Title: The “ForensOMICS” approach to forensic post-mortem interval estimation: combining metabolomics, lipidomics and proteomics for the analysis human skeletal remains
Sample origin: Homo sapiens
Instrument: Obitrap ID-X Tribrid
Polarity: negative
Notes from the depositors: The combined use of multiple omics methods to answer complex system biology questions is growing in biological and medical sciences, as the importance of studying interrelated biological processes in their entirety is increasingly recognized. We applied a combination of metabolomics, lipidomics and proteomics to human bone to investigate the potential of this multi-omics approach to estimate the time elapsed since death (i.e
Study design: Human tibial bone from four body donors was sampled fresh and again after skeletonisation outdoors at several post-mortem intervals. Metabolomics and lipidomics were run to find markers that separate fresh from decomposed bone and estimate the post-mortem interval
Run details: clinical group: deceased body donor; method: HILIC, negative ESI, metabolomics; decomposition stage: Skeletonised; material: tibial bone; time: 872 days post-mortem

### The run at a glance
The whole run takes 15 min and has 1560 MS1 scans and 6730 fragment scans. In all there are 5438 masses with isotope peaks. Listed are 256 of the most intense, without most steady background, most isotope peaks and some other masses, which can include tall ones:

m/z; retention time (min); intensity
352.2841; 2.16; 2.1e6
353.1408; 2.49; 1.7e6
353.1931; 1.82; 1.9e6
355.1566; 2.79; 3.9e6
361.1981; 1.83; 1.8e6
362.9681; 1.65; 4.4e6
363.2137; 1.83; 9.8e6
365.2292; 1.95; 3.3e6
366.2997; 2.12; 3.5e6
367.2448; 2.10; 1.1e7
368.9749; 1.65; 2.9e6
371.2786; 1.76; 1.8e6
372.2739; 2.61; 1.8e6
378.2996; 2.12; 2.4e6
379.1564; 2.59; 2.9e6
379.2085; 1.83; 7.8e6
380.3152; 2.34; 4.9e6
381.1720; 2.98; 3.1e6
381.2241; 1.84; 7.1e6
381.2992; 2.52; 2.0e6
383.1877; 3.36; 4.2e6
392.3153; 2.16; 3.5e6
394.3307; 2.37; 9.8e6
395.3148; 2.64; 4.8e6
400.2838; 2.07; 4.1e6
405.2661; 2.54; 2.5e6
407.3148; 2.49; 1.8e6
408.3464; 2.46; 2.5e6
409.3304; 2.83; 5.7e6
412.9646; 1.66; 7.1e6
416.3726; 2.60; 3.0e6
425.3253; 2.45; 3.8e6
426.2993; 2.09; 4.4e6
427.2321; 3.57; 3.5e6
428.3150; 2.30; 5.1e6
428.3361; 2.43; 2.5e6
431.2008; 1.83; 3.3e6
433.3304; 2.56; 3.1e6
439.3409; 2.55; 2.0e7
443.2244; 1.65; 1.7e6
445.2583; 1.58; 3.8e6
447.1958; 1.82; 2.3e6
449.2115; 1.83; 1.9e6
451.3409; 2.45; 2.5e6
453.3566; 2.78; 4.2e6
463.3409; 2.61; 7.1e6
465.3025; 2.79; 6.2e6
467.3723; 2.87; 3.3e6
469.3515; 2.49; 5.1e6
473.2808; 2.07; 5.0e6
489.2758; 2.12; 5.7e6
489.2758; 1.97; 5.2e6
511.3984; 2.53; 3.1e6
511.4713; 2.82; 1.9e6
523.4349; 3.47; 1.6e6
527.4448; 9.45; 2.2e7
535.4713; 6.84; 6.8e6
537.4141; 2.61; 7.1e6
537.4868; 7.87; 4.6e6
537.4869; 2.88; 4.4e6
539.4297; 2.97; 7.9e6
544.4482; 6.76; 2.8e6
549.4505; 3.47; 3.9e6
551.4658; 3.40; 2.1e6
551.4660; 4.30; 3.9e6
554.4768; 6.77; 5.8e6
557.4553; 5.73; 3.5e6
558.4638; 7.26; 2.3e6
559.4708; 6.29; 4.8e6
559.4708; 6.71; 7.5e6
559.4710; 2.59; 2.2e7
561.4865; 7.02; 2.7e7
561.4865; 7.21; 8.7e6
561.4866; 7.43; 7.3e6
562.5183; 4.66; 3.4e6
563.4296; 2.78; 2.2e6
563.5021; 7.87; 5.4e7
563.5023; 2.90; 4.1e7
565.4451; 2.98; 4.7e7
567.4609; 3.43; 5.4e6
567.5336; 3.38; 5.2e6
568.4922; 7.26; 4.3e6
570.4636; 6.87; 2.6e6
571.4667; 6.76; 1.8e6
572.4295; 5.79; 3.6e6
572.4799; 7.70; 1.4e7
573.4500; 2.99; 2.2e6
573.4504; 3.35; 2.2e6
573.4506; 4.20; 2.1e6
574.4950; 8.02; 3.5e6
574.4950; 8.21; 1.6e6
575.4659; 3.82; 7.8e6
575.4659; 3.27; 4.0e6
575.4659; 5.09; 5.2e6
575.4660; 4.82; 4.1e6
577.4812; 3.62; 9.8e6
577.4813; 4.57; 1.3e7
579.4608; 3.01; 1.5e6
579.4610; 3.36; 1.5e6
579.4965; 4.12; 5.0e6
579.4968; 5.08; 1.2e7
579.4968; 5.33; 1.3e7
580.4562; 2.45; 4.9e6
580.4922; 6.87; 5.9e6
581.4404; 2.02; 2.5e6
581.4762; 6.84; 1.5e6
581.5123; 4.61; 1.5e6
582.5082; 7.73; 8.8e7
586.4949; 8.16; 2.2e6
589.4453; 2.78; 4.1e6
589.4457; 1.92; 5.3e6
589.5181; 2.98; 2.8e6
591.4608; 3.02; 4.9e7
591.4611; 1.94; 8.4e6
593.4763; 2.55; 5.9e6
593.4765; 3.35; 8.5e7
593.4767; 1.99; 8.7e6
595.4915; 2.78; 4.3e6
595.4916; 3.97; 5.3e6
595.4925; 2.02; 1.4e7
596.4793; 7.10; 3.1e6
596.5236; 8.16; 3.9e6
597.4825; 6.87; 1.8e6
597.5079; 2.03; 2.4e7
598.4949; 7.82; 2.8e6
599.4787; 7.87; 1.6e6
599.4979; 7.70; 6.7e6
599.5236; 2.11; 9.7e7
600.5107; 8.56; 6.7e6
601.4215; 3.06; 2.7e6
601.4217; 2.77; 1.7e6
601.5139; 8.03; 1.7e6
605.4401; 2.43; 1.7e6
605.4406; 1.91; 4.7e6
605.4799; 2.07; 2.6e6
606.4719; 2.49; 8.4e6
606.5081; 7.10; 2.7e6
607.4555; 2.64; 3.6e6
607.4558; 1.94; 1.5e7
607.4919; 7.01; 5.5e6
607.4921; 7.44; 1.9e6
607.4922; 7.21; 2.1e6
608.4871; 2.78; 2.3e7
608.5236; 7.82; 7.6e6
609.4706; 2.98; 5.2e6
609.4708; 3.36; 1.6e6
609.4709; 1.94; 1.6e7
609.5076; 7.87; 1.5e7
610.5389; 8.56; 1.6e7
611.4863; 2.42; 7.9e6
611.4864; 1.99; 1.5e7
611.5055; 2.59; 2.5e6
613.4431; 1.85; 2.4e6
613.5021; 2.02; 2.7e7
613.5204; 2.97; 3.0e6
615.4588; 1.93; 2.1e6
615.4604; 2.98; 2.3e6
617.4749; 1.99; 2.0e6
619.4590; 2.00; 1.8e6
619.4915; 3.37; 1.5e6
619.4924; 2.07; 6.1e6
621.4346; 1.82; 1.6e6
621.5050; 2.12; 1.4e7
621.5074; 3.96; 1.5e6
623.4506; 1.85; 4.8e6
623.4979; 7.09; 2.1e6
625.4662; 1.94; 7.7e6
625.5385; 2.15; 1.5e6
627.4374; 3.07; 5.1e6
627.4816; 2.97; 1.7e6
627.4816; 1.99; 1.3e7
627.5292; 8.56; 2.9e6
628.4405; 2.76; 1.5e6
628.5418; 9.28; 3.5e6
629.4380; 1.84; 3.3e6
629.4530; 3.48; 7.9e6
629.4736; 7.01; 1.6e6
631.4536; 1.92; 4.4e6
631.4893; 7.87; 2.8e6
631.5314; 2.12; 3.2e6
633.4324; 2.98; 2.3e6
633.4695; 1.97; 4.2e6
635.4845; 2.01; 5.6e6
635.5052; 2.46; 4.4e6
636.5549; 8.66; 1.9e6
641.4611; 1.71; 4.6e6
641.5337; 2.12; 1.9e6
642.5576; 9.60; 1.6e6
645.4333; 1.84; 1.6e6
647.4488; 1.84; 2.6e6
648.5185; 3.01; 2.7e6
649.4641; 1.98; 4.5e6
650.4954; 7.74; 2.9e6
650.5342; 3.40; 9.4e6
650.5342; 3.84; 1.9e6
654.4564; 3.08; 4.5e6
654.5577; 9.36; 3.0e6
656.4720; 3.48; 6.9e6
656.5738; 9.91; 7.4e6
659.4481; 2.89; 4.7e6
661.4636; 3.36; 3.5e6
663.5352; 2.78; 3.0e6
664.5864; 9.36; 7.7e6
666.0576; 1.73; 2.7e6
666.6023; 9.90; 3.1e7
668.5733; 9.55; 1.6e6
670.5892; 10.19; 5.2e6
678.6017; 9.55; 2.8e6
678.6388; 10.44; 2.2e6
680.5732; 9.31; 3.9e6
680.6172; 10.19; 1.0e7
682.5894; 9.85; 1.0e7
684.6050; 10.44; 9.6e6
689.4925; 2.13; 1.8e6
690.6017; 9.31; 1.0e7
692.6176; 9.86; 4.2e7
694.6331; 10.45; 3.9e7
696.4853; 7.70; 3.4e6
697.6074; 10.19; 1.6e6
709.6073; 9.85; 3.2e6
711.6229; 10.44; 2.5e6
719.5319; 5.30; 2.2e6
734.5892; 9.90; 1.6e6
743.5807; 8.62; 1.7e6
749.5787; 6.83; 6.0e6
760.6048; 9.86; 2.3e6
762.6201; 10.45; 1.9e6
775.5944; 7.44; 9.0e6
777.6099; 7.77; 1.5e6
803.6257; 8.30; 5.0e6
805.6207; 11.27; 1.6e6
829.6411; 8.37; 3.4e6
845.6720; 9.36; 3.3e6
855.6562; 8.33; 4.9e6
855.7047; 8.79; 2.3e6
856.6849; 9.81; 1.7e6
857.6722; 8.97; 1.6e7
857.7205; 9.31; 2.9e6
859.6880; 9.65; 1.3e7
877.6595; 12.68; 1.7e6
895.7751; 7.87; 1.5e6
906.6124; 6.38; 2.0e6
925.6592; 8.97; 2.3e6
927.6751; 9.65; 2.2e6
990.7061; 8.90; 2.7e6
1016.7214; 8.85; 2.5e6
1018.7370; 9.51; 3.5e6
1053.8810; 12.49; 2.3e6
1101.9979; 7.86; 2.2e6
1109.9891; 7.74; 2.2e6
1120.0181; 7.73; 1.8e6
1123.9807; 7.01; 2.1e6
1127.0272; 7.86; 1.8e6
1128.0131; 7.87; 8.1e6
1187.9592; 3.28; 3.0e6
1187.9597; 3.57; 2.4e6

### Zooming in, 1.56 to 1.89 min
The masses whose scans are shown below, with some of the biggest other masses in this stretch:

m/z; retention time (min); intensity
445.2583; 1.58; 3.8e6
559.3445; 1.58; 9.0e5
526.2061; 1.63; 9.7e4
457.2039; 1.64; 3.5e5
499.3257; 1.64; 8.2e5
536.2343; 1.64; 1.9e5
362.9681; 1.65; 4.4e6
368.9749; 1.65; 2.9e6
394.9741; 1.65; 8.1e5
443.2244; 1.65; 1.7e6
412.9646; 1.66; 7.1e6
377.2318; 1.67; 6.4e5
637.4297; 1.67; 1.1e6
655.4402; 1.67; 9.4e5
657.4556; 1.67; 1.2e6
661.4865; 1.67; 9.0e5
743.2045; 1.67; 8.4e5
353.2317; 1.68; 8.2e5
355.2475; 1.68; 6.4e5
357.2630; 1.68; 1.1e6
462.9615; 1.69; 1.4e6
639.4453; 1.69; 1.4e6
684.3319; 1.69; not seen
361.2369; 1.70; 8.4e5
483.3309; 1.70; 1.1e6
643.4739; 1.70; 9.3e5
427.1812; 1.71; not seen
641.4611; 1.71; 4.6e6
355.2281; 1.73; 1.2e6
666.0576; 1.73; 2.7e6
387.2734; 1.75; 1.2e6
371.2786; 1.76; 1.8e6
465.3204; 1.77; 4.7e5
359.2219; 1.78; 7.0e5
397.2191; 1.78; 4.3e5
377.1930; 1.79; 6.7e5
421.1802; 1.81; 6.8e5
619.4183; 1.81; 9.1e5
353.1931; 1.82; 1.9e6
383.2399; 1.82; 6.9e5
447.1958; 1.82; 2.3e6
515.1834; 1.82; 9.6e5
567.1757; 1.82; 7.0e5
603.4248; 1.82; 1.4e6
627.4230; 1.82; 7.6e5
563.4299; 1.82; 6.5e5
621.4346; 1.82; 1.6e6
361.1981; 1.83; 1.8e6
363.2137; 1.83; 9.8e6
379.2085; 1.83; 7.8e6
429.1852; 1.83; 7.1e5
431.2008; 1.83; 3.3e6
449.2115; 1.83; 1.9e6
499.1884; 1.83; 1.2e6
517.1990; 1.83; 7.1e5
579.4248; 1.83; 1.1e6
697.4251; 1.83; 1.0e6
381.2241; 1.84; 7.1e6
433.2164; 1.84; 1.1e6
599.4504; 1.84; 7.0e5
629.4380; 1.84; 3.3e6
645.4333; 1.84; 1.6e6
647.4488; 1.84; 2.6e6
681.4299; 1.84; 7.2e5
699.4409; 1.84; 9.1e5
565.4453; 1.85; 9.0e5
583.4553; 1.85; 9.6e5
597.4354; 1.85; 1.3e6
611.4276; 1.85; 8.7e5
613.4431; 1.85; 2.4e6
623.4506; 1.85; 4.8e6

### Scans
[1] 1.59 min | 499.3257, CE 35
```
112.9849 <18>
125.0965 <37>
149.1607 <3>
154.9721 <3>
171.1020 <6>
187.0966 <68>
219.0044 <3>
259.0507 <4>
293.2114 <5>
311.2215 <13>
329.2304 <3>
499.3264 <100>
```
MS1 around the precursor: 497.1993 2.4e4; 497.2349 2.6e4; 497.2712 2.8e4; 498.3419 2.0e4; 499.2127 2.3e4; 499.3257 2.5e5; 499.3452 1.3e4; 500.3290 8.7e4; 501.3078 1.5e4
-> Likely formula C27H48O8 ([M-H]-, ion C27H47O8-). Estimated probability 0.84.
Peak formulas, by exact mass: 499.3264 C27H47O8- (precursor) | 329.2304 C18H33O5- | 311.2215 C18H31O4- | 293.2114 C18H29O3- | 187.0966 C9H15O4- | 171.1020 C9H15O3- | 125.0965 C8H13O-

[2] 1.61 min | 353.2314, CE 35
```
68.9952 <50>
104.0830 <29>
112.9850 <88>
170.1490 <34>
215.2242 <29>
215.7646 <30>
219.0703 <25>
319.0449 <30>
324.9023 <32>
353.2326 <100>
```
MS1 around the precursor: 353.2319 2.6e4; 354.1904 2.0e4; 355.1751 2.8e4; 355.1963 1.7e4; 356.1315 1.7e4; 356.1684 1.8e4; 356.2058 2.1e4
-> Ion formula C20H33O5-; adduct and structure open. This scan alone may not settle the call. Much of the strong signal is not assigned to this ion.

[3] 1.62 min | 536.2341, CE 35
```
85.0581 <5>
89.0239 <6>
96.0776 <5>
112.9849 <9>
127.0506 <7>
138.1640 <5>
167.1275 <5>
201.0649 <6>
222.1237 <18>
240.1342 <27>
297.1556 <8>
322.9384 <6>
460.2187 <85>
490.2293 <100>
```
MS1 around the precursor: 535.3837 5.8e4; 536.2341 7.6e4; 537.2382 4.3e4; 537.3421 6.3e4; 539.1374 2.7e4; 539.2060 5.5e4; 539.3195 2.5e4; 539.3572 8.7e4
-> Ion formula C24H34N5O9-; adduct and structure open. Estimated probability 1.00. Likely class: Polypeptides.
Peak formulas, by exact mass: 490.2293 C23H32N5O7- (CH2O2 lost) | 460.2187 C22H30N5O6- (C2H4O3 lost) | 240.1342 C11H18N3O3- | 222.1237 C11H16N3O2- | 127.0506 C5H7N2O2- | 89.0239 C3H5O3-

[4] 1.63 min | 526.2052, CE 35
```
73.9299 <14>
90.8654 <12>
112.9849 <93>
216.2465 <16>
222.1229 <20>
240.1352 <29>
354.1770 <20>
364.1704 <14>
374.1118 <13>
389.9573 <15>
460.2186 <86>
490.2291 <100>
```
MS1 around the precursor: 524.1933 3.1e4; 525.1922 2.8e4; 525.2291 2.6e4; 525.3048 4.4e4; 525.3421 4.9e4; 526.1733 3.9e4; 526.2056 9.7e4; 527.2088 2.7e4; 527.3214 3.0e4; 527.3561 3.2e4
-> Likely formula C23H33N5O7 ([M+Cl]-, ion C23H33ClN5O7-). Estimated probability 0.81.
Peak formulas, by exact mass: 490.2291 C23H32N5O7- (HCl lost) | 460.2186 C22H30N5O6- (CH3ClO lost) | 364.1704 C20H27ClNO3- | 222.1229 C11H16N3O2-

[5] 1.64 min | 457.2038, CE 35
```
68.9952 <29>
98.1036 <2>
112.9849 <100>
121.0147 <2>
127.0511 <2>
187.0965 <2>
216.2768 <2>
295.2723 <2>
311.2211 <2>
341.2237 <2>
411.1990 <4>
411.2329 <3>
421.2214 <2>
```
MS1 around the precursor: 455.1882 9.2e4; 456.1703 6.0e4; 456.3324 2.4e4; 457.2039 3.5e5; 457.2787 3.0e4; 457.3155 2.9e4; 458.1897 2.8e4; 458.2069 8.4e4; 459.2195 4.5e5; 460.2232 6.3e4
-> Tentative composition C20H38ClO7S-. Another ion of the same compound would help confirm this. Much of the strong signal is not assigned to this ion.

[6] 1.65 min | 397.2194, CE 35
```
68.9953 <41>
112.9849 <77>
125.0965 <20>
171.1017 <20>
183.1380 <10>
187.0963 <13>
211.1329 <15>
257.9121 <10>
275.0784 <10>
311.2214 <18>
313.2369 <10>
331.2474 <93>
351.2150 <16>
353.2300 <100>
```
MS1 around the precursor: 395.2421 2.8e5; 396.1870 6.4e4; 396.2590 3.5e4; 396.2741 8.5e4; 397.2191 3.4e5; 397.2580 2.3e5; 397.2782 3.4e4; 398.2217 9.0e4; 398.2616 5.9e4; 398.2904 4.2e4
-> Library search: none. Formula: undetermined. Losses from the precursor: CO2 to 353.2300, CH2O2 to 351.2150.

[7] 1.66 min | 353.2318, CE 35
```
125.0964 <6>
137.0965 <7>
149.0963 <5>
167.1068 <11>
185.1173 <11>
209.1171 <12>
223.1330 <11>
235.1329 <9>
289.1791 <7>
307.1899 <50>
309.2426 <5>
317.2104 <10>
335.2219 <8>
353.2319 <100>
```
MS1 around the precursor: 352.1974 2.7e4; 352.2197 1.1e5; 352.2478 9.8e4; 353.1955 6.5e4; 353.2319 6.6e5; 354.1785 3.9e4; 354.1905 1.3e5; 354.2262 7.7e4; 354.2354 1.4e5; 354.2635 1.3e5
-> Ion formula C20H33O5-; adduct and structure open. Estimated probability 0.98.
Peak formulas, by exact mass: 353.2319 C20H33O5- (precursor) | 335.2219 C20H31O4- (H2O lost) | 317.2104 C20H29O3- (2 H2O lost) | 309.2426 C19H33O3- (CO2 lost) | 307.1899 C18H27O4- (C2H6O lost) | 289.1791 C18H25O3- | 235.1329 C14H19O3- | 223.1330 C13H19O3- | 209.1171 C12H17O3- | 185.1173 C10H17O3- | 167.1068 C10H15O2- | 149.0963 C10H13O- | 137.0965 C9H13O- | 125.0964 C8H13O-

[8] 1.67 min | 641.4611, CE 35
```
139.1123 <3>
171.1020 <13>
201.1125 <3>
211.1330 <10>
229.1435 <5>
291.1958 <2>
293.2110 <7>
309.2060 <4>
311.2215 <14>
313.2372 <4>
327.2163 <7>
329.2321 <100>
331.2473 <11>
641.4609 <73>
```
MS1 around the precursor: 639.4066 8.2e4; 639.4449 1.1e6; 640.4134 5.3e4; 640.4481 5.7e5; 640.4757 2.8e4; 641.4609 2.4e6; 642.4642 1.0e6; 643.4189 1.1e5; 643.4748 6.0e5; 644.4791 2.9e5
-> Tentative composition C36H65O9-. Estimated probability 0.54.
Peak formulas, by exact mass: 641.4609 C36H65O9- (precursor) | 331.2473 C18H35O5- | 329.2321 C18H33O5- | 327.2163 C18H31O5- | 313.2372 C18H33O4- | 311.2215 C18H31O4- | 293.2110 C18H29O3- | 229.1435 C12H21O4- | 211.1330 C12H19O3- | 171.1020 C9H15O3-

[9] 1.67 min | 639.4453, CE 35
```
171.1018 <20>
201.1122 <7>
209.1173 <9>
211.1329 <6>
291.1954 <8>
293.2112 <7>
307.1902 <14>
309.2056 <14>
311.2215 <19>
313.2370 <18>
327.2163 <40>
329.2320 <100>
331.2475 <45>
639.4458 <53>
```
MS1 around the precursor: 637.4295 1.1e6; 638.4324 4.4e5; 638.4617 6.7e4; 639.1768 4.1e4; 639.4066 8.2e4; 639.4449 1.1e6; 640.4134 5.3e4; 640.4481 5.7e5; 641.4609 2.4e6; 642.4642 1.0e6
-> Tentative composition C36H63O9-. Estimated probability 0.72.
Peak formulas, by exact mass: 639.4458 C36H63O9- (precursor) | 331.2475 C18H35O5- | 329.2320 C18H33O5- | 327.2163 C18H31O5- | 313.2370 C18H33O4- | 311.2215 C18H31O4- | 309.2056 C18H29O4- | 307.1902 C18H27O4- | 293.2112 C18H29O3- | 291.1954 C18H27O3- | 211.1329 C12H19O3- | 209.1173 C12H17O3- | 201.1122 C10H17O4- | 171.1018 C9H15O3-

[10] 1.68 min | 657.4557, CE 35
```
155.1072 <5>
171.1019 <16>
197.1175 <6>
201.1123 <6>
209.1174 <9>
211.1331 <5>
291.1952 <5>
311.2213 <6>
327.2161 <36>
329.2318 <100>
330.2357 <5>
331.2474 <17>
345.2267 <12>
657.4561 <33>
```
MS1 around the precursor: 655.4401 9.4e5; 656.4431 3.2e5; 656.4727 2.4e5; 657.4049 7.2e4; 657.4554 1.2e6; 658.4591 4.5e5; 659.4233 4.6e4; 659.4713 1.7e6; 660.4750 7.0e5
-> Tentative composition C36H65O10-. Another ion of the same compound would help confirm this. Estimated probability 0.69.
Peak formulas, by exact mass: 657.4561 C36H65O10- (precursor) | 345.2267 C18H33O6- | 331.2474 C18H35O5- | 329.2318 C18H33O5- | 327.2161 C18H31O5- | 311.2213 C18H31O4- | 291.1952 C18H27O3- | 211.1331 C12H19O3- | 209.1174 C12H17O3- | 201.1123 C10H17O4- | 197.1175 C11H17O3- | 171.1019 C9H15O3- | 155.1072 C9H15O2-

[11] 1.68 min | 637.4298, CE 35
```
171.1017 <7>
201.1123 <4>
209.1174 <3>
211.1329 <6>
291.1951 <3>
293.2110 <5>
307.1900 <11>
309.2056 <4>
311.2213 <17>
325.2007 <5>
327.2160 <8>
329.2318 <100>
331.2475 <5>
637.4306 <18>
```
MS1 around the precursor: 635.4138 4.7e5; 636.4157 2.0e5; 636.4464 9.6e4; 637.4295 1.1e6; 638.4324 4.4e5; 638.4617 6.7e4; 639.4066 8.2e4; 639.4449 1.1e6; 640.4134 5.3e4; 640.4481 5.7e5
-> Likely formula C36H62O9 ([M-H]-, ion C36H61O9-). Estimated probability 0.82.
Peak formulas, by exact mass: 637.4306 C36H61O9- (precursor) | 331.2475 C18H35O5- | 329.2318 C18H33O5- | 327.2160 C18H31O5- | 325.2007 C18H29O5- | 311.2213 C18H31O4- | 309.2056 C18H29O4- | 307.1900 C18H27O4- | 293.2110 C18H29O3- | 211.1329 C12H19O3- | 171.1017 C9H15O3-

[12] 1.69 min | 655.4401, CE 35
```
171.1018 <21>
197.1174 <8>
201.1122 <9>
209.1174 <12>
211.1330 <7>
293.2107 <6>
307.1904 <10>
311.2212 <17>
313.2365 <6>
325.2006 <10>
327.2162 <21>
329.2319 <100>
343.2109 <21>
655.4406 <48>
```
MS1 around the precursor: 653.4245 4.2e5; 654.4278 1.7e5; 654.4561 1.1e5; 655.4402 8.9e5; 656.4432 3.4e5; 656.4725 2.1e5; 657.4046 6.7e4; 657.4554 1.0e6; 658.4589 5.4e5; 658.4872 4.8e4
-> Tentative composition C36H63O10-. Another ion of the same compound would help confirm this. Estimated probability 0.80.
Peak formulas, by exact mass: 655.4406 C36H63O10- (precursor) | 343.2109 C18H31O6- | 329.2319 C18H33O5- | 327.2162 C18H31O5- | 325.2006 C18H29O5- | 313.2365 C18H33O4- | 311.2212 C18H31O4- | 307.1904 C18H27O4- | 293.2107 C18H29O3- | 211.1330 C12H19O3- | 209.1174 C12H17O3- | 201.1122 C10H17O4- | 197.1174 C11H17O3- | 171.1018 C9H15O3-

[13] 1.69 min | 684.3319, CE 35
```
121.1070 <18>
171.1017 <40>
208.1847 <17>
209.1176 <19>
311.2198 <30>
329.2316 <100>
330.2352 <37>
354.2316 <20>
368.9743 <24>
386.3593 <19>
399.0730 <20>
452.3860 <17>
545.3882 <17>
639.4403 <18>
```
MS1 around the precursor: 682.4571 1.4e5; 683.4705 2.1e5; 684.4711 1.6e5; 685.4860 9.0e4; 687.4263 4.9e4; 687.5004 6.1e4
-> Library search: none. Candidate ion formulas, none certain: C30H55NO14P- 0.18.

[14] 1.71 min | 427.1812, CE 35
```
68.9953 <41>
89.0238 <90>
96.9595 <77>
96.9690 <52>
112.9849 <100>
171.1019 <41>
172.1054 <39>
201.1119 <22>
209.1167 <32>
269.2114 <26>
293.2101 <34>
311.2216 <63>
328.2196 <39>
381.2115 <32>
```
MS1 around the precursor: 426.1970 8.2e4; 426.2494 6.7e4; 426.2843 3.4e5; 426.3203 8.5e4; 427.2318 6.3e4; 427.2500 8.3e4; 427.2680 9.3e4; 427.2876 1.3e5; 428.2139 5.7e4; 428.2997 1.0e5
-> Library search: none. Formula: undetermined.

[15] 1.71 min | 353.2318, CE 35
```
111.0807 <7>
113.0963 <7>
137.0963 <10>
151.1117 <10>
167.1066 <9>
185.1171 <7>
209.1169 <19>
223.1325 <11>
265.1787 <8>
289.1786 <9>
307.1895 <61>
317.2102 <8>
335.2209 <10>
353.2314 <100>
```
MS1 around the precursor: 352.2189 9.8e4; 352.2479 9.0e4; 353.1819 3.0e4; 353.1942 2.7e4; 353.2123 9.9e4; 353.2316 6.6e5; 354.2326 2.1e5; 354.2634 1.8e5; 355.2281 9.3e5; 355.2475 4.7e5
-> Ion formula C20H33O5-; adduct and structure open. Estimated probability 0.98.
Peak formulas, by exact mass: 353.2314 C20H33O5- (precursor) | 335.2209 C20H31O4- (H2O lost) | 317.2102 C20H29O3- (2 H2O lost) | 307.1895 C18H27O4- (C2H6O lost) | 289.1786 C18H25O3- | 265.1787 C16H25O3- (C4H8O2 lost) | 223.1325 C13H19O3- | 209.1169 C12H17O3- | 185.1171 C10H17O3- | 167.1066 C10H15O2- | 151.1117 C10H15O- | 137.0963 C9H13O- | 113.0963 C7H13O- | 111.0807 C7H11O-

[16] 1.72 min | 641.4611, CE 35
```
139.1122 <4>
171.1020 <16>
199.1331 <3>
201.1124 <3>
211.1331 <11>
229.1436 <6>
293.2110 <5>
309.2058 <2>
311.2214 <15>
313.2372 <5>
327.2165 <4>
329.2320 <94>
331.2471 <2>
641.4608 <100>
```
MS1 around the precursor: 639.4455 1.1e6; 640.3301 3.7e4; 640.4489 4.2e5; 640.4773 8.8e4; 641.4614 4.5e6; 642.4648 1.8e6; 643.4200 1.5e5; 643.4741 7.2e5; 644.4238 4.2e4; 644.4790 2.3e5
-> Tentative composition C36H65O9-. Estimated probability 0.54.
Peak formulas, by exact mass: 641.4608 C36H65O9- (precursor) | 329.2320 C18H33O5- | 313.2372 C18H33O4- | 311.2214 C18H31O4- | 293.2110 C18H29O3- | 229.1436 C12H21O4- | 211.1331 C12H19O3- | 171.1020 C9H15O3-

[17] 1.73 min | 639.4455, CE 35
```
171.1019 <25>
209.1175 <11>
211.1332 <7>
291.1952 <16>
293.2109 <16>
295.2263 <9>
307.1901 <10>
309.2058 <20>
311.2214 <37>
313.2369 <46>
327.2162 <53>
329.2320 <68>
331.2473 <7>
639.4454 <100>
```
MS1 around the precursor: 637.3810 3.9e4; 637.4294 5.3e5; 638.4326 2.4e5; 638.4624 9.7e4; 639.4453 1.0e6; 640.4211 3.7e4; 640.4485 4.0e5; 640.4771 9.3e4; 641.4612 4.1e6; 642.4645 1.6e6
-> Tentative composition C36H63O9-. Estimated probability 0.72.
Peak formulas, by exact mass: 639.4454 C36H63O9- (precursor) | 331.2473 C18H35O5- | 329.2320 C18H33O5- | 327.2162 C18H31O5- | 313.2369 C18H33O4- | 311.2214 C18H31O4- | 309.2058 C18H29O4- | 307.1901 C18H27O4- | 295.2263 C18H31O3- | 293.2109 C18H29O3- | 291.1952 C18H27O3- | 211.1332 C12H19O3- | 209.1175 C12H17O3- | 171.1019 C9H15O3-

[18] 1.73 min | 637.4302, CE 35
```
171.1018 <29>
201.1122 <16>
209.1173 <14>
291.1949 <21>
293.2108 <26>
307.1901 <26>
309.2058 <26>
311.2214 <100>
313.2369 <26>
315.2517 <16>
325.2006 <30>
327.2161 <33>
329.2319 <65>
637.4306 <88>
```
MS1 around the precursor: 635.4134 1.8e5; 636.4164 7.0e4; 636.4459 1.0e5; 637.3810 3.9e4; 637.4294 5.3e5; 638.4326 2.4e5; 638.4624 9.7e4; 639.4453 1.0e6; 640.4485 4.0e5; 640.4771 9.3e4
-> Likely formula C36H62O9 ([M-H]-, ion C36H61O9-). Estimated probability 0.81.
Peak formulas, by exact mass: 637.4306 C36H61O9- (precursor) | 329.2319 C18H33O5- | 327.2161 C18H31O5- | 325.2006 C18H29O5- | 315.2517 C18H35O4- | 313.2369 C18H33O4- | 311.2214 C18H31O4- | 309.2058 C18H29O4- | 307.1901 C18H27O4- | 293.2108 C18H29O3- | 291.1949 C18H27O3- | 209.1173 C12H17O3- | 201.1122 C10H17O4- | 171.1018 C9H15O3-

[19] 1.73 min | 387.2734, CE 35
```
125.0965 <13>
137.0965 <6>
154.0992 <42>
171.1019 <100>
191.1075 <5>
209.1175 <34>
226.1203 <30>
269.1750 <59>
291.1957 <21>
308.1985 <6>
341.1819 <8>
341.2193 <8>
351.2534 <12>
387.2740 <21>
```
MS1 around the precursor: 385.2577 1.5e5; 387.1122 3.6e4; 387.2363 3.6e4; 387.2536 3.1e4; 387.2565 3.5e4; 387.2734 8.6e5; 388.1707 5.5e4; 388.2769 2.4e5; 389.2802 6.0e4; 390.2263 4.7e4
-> Tentative composition C21H39O6-. Estimated probability 0.84.
Peak formulas, by exact mass: 387.2740 C21H39O6- (precursor) | 351.2534 C21H35O4- (2 H2O lost) | 291.1957 C18H27O3- | 269.1750 C15H25O4- | 209.1175 C12H17O3- | 191.1075 C12H15O2- | 171.1019 C9H15O3- | 137.0965 C9H13O- | 125.0965 C8H13O-

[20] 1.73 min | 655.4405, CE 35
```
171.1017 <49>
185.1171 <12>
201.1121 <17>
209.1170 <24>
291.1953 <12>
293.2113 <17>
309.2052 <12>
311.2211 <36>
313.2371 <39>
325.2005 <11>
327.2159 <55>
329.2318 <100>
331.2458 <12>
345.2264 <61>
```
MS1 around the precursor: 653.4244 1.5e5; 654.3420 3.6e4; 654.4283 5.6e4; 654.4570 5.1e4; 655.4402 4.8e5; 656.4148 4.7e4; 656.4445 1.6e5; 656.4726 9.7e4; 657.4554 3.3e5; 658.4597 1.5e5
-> Tentative composition C36H63O10-. Another ion of the same compound would help confirm this. Estimated probability 0.79.
Peak formulas, by exact mass: 345.2264 C18H33O6- | 331.2458 C18H35O5- | 329.2318 C18H33O5- | 327.2159 C18H31O5- | 325.2005 C18H29O5- | 313.2371 C18H33O4- | 311.2211 C18H31O4- | 309.2052 C18H29O4- | 293.2113 C18H29O3- | 291.1953 C18H27O3- | 209.1170 C12H17O3- | 201.1121 C10H17O4- | 185.1171 C10H17O3- | 171.1017 C9H15O3-

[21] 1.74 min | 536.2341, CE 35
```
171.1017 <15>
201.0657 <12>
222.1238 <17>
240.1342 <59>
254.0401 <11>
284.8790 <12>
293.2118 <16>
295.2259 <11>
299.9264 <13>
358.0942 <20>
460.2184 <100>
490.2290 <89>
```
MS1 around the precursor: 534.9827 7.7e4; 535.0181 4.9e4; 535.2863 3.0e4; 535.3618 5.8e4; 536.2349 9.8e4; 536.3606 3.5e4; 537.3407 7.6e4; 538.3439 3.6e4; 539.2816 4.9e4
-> Comes out with scan 4, and the two masses fit one molecule, C23H33N5O7, as [M+Cl]- there and [M+HCOO]- here. So this ion is probably C24H34N5O9-.
Peak formulas, by exact mass: 490.2290 C23H32N5O7- (CH2O2 lost) | 460.2184 C22H30N5O6- (C2H4O3 lost) | 295.2259 C18H31O3- | 293.2118 C18H29O3- | 254.0401 C9H8N3O6- | 240.1342 C11H18N3O3- | 222.1238 C11H16N3O2- | 201.0657 C11H9N2O2- | 171.1017 C9H15O3-

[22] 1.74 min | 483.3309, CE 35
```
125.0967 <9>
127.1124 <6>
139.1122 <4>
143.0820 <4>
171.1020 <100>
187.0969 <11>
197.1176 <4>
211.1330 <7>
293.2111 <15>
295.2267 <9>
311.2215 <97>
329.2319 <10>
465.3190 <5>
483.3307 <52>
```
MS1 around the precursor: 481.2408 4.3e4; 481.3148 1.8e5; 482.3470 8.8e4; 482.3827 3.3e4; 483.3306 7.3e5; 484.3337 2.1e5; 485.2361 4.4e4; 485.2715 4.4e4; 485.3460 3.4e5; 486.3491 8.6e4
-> Ion formula C27H47O7-; adduct and structure open. Estimated probability 0.93.
Peak formulas, by exact mass: 483.3307 C27H47O7- (precursor) | 465.3190 C27H45O6- (H2O lost) | 329.2319 C18H33O5- | 311.2215 C18H31O4- | 295.2267 C18H31O3- | 293.2111 C18H29O3- | 211.1330 C12H19O3- | 197.1176 C11H17O3- | 187.0969 C9H15O4- | 171.1020 C9H15O3- | 127.1124 C8H15O- | 125.0967 C8H13O-

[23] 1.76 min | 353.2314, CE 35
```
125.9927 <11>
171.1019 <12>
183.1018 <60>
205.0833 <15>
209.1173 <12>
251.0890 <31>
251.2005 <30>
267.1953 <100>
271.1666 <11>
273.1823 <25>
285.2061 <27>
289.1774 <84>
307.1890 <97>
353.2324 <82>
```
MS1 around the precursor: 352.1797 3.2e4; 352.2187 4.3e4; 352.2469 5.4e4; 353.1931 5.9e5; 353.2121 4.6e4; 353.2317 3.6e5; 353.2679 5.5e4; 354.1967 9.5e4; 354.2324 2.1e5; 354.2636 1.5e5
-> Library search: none. Formula: undetermined. Losses from the precursor: C2H6O to 307.1890. The spectrum may be mixed.

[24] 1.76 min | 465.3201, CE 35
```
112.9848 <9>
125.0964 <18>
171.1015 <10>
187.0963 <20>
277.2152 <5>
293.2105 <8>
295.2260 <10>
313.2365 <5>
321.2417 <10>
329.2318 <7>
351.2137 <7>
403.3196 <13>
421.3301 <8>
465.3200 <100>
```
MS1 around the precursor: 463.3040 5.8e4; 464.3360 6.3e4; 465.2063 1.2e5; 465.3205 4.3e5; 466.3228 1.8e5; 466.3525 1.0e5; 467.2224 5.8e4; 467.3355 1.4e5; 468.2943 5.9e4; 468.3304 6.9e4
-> Tentative composition C27H45O6-. Estimated probability 0.80.
Peak formulas, by exact mass: 465.3200 C27H45O6- (precursor) | 421.3301 C26H45O4- (CO2 lost) | 403.3196 C26H43O3- (CH2O3 lost) | 351.2137 C20H31O5- | 329.2318 C18H33O5- | 321.2417 C20H33O3- | 313.2365 C18H33O4- | 295.2260 C18H31O3- | 293.2105 C18H29O3- | 277.2152 C18H29O2- | 187.0963 C9H15O4- | 171.1015 C9H15O3- | 125.0964 C8H13O-

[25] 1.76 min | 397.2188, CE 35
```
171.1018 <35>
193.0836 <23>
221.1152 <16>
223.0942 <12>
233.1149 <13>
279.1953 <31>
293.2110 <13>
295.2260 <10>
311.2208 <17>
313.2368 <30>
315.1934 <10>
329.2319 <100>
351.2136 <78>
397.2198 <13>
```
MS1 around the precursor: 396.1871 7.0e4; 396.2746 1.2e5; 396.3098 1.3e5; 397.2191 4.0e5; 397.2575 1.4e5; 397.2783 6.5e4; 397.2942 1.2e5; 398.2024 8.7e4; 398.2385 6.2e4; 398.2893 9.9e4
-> Tentative composition C22H34ClO4-. Another ion of the same compound would help confirm this.

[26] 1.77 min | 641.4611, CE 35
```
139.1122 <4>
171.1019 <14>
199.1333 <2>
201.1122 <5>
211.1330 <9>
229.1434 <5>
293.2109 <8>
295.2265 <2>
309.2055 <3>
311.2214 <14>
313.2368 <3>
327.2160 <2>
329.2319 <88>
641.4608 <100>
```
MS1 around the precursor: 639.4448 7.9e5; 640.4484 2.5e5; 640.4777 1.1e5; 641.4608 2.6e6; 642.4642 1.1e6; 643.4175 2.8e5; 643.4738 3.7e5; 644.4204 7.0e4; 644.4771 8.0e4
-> Tentative composition C36H65O9-. Estimated probability 0.54.
Peak formulas, by exact mass: 641.4608 C36H65O9- (precursor) | 329.2319 C18H33O5- | 311.2214 C18H31O4- | 293.2109 C18H29O3- | 229.1434 C12H21O4- | 211.1330 C12H19O3- | 201.1122 C10H17O4- | 171.1019 C9H15O3- | 139.1122 C9H15O-

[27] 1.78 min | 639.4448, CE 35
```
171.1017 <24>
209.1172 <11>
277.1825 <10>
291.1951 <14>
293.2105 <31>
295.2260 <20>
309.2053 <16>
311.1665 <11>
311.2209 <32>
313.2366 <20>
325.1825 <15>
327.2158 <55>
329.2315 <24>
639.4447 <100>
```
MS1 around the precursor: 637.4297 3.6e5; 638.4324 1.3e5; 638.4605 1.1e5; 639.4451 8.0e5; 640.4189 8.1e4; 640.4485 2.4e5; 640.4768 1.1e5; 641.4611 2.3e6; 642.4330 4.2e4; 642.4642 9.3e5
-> Tentative composition C36H63O9-. Estimated probability 0.72.
Peak formulas, by exact mass: 639.4447 C36H63O9- (precursor) | 329.2315 C18H33O5- | 327.2158 C18H31O5- | 313.2366 C18H33O4- | 311.2209 C18H31O4- | 311.1665 C20H23O3- | 309.2053 C18H29O4- | 295.2260 C18H31O3- | 293.2105 C18H29O3- | 291.1951 C18H27O3- | 277.1825 C17H25O3- | 209.1172 C12H17O3- | 171.1017 C9H15O3-

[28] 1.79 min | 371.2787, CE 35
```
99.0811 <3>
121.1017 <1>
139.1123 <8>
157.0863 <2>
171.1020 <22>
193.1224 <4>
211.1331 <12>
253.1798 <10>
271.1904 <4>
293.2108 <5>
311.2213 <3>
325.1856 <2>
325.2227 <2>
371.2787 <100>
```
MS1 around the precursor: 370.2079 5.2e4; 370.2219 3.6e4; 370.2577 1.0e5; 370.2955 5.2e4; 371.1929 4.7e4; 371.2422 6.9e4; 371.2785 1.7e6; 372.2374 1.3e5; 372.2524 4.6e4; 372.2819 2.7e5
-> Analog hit: FA 18:1;O3 | [M-H]- | delta +42.0470 | +C3H6. That gives C21H40O5 ([M-H]-). The scaffold is a hypothesis.
Peak formulas, by exact mass: 371.2787 C21H39O5- (precursor) | 311.2213 C18H31O4- (C3H8O lost) | 293.2108 C18H29O3- | 271.1904 C15H27O4- | 253.1798 C15H25O3- | 211.1331 C12H19O3- | 193.1224 C12H17O2- | 171.1020 C9H15O3- | 139.1123 C9H15O-

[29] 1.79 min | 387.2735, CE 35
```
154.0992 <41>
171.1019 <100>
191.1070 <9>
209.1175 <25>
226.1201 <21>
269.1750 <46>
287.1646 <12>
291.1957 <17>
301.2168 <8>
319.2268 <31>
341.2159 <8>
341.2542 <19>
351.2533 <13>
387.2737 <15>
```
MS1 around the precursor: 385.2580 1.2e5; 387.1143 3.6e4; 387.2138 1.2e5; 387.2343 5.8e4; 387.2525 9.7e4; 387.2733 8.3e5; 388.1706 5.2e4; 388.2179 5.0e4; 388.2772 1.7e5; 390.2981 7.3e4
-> Tentative composition C21H39O6-. Estimated probability 0.84.
Peak formulas, by exact mass: 387.2737 C21H39O6- (precursor) | 351.2533 C21H35O4- (2 H2O lost) | 319.2268 C20H31O3- | 301.2168 C20H29O2- | 291.1957 C18H27O3- | 269.1750 C15H25O4- | 209.1175 C12H17O3- | 191.1070 C12H15O2- | 171.1019 C9H15O3-

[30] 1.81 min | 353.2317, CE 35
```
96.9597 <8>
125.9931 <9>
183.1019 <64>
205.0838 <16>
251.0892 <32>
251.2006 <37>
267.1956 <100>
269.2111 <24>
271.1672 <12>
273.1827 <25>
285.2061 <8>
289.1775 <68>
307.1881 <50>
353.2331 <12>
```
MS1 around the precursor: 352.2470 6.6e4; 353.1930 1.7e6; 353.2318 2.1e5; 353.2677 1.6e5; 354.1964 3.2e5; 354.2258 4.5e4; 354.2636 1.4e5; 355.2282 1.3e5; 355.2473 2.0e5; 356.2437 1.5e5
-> Tentative composition C20H33O5-. Estimated probability 0.56. The spectrum may be mixed.
Peak formulas, by exact mass: 353.2331 C20H33O5- (precursor) | 307.1881 C18H27O4- (C2H6O lost) | 289.1775 C18H25O3- | 285.2061 C16H29O4- (C4H4O lost) | 273.1827 C18H25O2- | 271.1672 C18H23O2- | 269.2111 C16H29O3- (C4H4O2 lost) | 267.1956 C16H27O3- (C4H6O2 lost) | 251.2006 C16H27O2- | 183.1019 C10H15O3-

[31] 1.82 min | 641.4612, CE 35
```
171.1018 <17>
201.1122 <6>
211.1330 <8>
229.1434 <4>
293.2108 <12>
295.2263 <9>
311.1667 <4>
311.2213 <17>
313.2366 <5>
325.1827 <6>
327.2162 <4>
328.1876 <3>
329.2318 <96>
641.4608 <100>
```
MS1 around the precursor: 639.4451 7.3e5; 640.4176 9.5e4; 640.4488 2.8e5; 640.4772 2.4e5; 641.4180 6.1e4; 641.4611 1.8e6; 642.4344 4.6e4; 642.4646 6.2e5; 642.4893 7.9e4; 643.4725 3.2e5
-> Likely formula C34H62O7 ([M+CH3COO]-, ion C36H65O9-). Another ion of the same compound would help confirm this. Estimated probability 0.73.
Peak formulas, by exact mass: 641.4608 C36H65O9- (precursor) | 329.2318 C18H33O5- | 327.2162 C18H31O5- | 313.2366 C18H33O4- | 311.2213 C18H31O4- | 311.1667 C20H23O3- | 295.2263 C18H31O3- | 293.2108 C18H29O3- | 229.1434 C12H21O4- | 211.1330 C12H19O3- | 201.1122 C10H17O4- | 171.1018 C9H15O3-

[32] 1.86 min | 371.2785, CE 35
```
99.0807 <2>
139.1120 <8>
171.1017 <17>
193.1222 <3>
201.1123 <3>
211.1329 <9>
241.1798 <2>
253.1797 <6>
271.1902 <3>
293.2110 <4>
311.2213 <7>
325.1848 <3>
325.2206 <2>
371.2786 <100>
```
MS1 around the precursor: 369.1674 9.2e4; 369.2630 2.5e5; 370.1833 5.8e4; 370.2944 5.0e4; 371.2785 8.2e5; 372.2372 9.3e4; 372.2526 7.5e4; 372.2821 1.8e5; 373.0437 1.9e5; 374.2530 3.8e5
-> Likely formula C21H40O5 ([M-H]-, ion C21H39O5-). Estimated probability 0.92. Likely class: Fatty Acyls.
Peak formulas, by exact mass: 371.2786 C21H39O5- (precursor) | 311.2213 C18H31O4- (C3H8O lost) | 293.2110 C18H29O3- | 271.1902 C15H27O4- | 253.1797 C15H25O3- | 241.1798 C14H25O3- | 211.1329 C12H19O3- | 201.1123 C10H17O4- | 193.1222 C12H17O2- | 171.1017 C9H15O3- | 139.1120 C9H15O- | 99.0807 C6H11O-

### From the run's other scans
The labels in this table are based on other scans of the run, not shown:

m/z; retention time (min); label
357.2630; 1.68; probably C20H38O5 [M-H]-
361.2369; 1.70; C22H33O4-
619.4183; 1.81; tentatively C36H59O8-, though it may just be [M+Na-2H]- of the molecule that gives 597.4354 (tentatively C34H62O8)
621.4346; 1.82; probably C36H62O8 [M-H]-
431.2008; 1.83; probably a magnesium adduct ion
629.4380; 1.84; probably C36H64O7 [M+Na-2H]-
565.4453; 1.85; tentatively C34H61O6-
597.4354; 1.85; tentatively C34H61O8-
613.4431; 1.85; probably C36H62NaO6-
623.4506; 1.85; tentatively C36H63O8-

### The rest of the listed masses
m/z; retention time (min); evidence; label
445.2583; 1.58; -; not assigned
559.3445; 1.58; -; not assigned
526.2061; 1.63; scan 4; probably C23H33N5O7 [M+Cl]-
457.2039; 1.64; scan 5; tentatively C20H38ClO7S- (the spectrum may be mixed)
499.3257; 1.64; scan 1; probably C27H48O8 [M-H]-
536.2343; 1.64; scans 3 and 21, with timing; probably [M+HCOO]- of the molecule that gives 526.2061 (C23H33N5O7)
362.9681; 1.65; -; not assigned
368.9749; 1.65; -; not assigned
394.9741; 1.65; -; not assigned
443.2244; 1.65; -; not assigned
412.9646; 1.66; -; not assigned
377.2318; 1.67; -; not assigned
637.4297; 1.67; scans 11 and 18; probably C36H62O9 [M-H]-
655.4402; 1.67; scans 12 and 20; tentatively C36H63O10-
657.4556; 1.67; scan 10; tentatively C36H65O10-
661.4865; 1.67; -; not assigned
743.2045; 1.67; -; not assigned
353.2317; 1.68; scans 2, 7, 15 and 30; probably C20H33O5- (the spectrum may be mixed)
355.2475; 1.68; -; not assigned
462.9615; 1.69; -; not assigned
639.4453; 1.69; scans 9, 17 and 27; tentatively C36H63O9-
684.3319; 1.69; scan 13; not assigned
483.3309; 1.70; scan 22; C27H47O7-
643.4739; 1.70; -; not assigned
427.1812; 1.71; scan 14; not assigned
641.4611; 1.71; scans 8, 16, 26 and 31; probably C34H62O7 [M+CH3COO]-
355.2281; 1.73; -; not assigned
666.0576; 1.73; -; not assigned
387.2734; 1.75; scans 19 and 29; tentatively C21H39O6-
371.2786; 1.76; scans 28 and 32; probably C21H40O5 [M-H]-
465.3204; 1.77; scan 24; tentatively C27H45O6-
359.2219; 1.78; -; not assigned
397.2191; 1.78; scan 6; not assigned
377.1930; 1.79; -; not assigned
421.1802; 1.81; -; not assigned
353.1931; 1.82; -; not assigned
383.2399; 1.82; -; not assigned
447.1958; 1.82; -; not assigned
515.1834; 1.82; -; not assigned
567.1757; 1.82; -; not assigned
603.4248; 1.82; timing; probably [M-H-H2O]- of the molecule that gives 621.4346 (C36H62O8)
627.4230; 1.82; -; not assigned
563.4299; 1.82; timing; probably [M-H]- of the molecule that gives 623.4506 (tentatively C34H60O6)
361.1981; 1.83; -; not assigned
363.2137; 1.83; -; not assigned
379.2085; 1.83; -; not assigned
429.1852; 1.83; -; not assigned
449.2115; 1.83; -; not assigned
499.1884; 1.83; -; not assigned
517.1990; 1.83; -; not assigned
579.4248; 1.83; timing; probably [M-H-H2O]- of the molecule that gives 597.4354 (tentatively C34H62O8)
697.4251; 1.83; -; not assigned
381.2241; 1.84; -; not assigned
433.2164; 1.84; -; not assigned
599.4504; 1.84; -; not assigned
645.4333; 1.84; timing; probably [M-H+CH3COONa]- of the molecule that gives 623.4506 (tentatively C34H60O6)
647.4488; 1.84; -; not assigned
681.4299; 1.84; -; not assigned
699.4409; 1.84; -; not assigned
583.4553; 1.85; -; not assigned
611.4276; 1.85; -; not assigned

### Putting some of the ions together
- At 1.63 min, 2 masses probably come from one molecule, C23H33N5O7: 526.2061 [M+Cl]- and 536.2343 [M+HCOO]-.
- At 1.82 min, 2 masses probably come from one molecule, C36H62O8: 621.4346 [M-H]- and 603.4248 [M-H-H2O]-.
- At 1.85 min, 3 masses probably come from one molecule, C34H60O6: 623.4506 [M+CH3COO]-, 563.4299 [M-H]- and 645.4333 [M-H+CH3COONa]-.
- At 1.85 min, 2 masses probably come from one molecule, C34H62O8: 597.4354 [M-H]- and 579.4248 [M-H-H2O]-.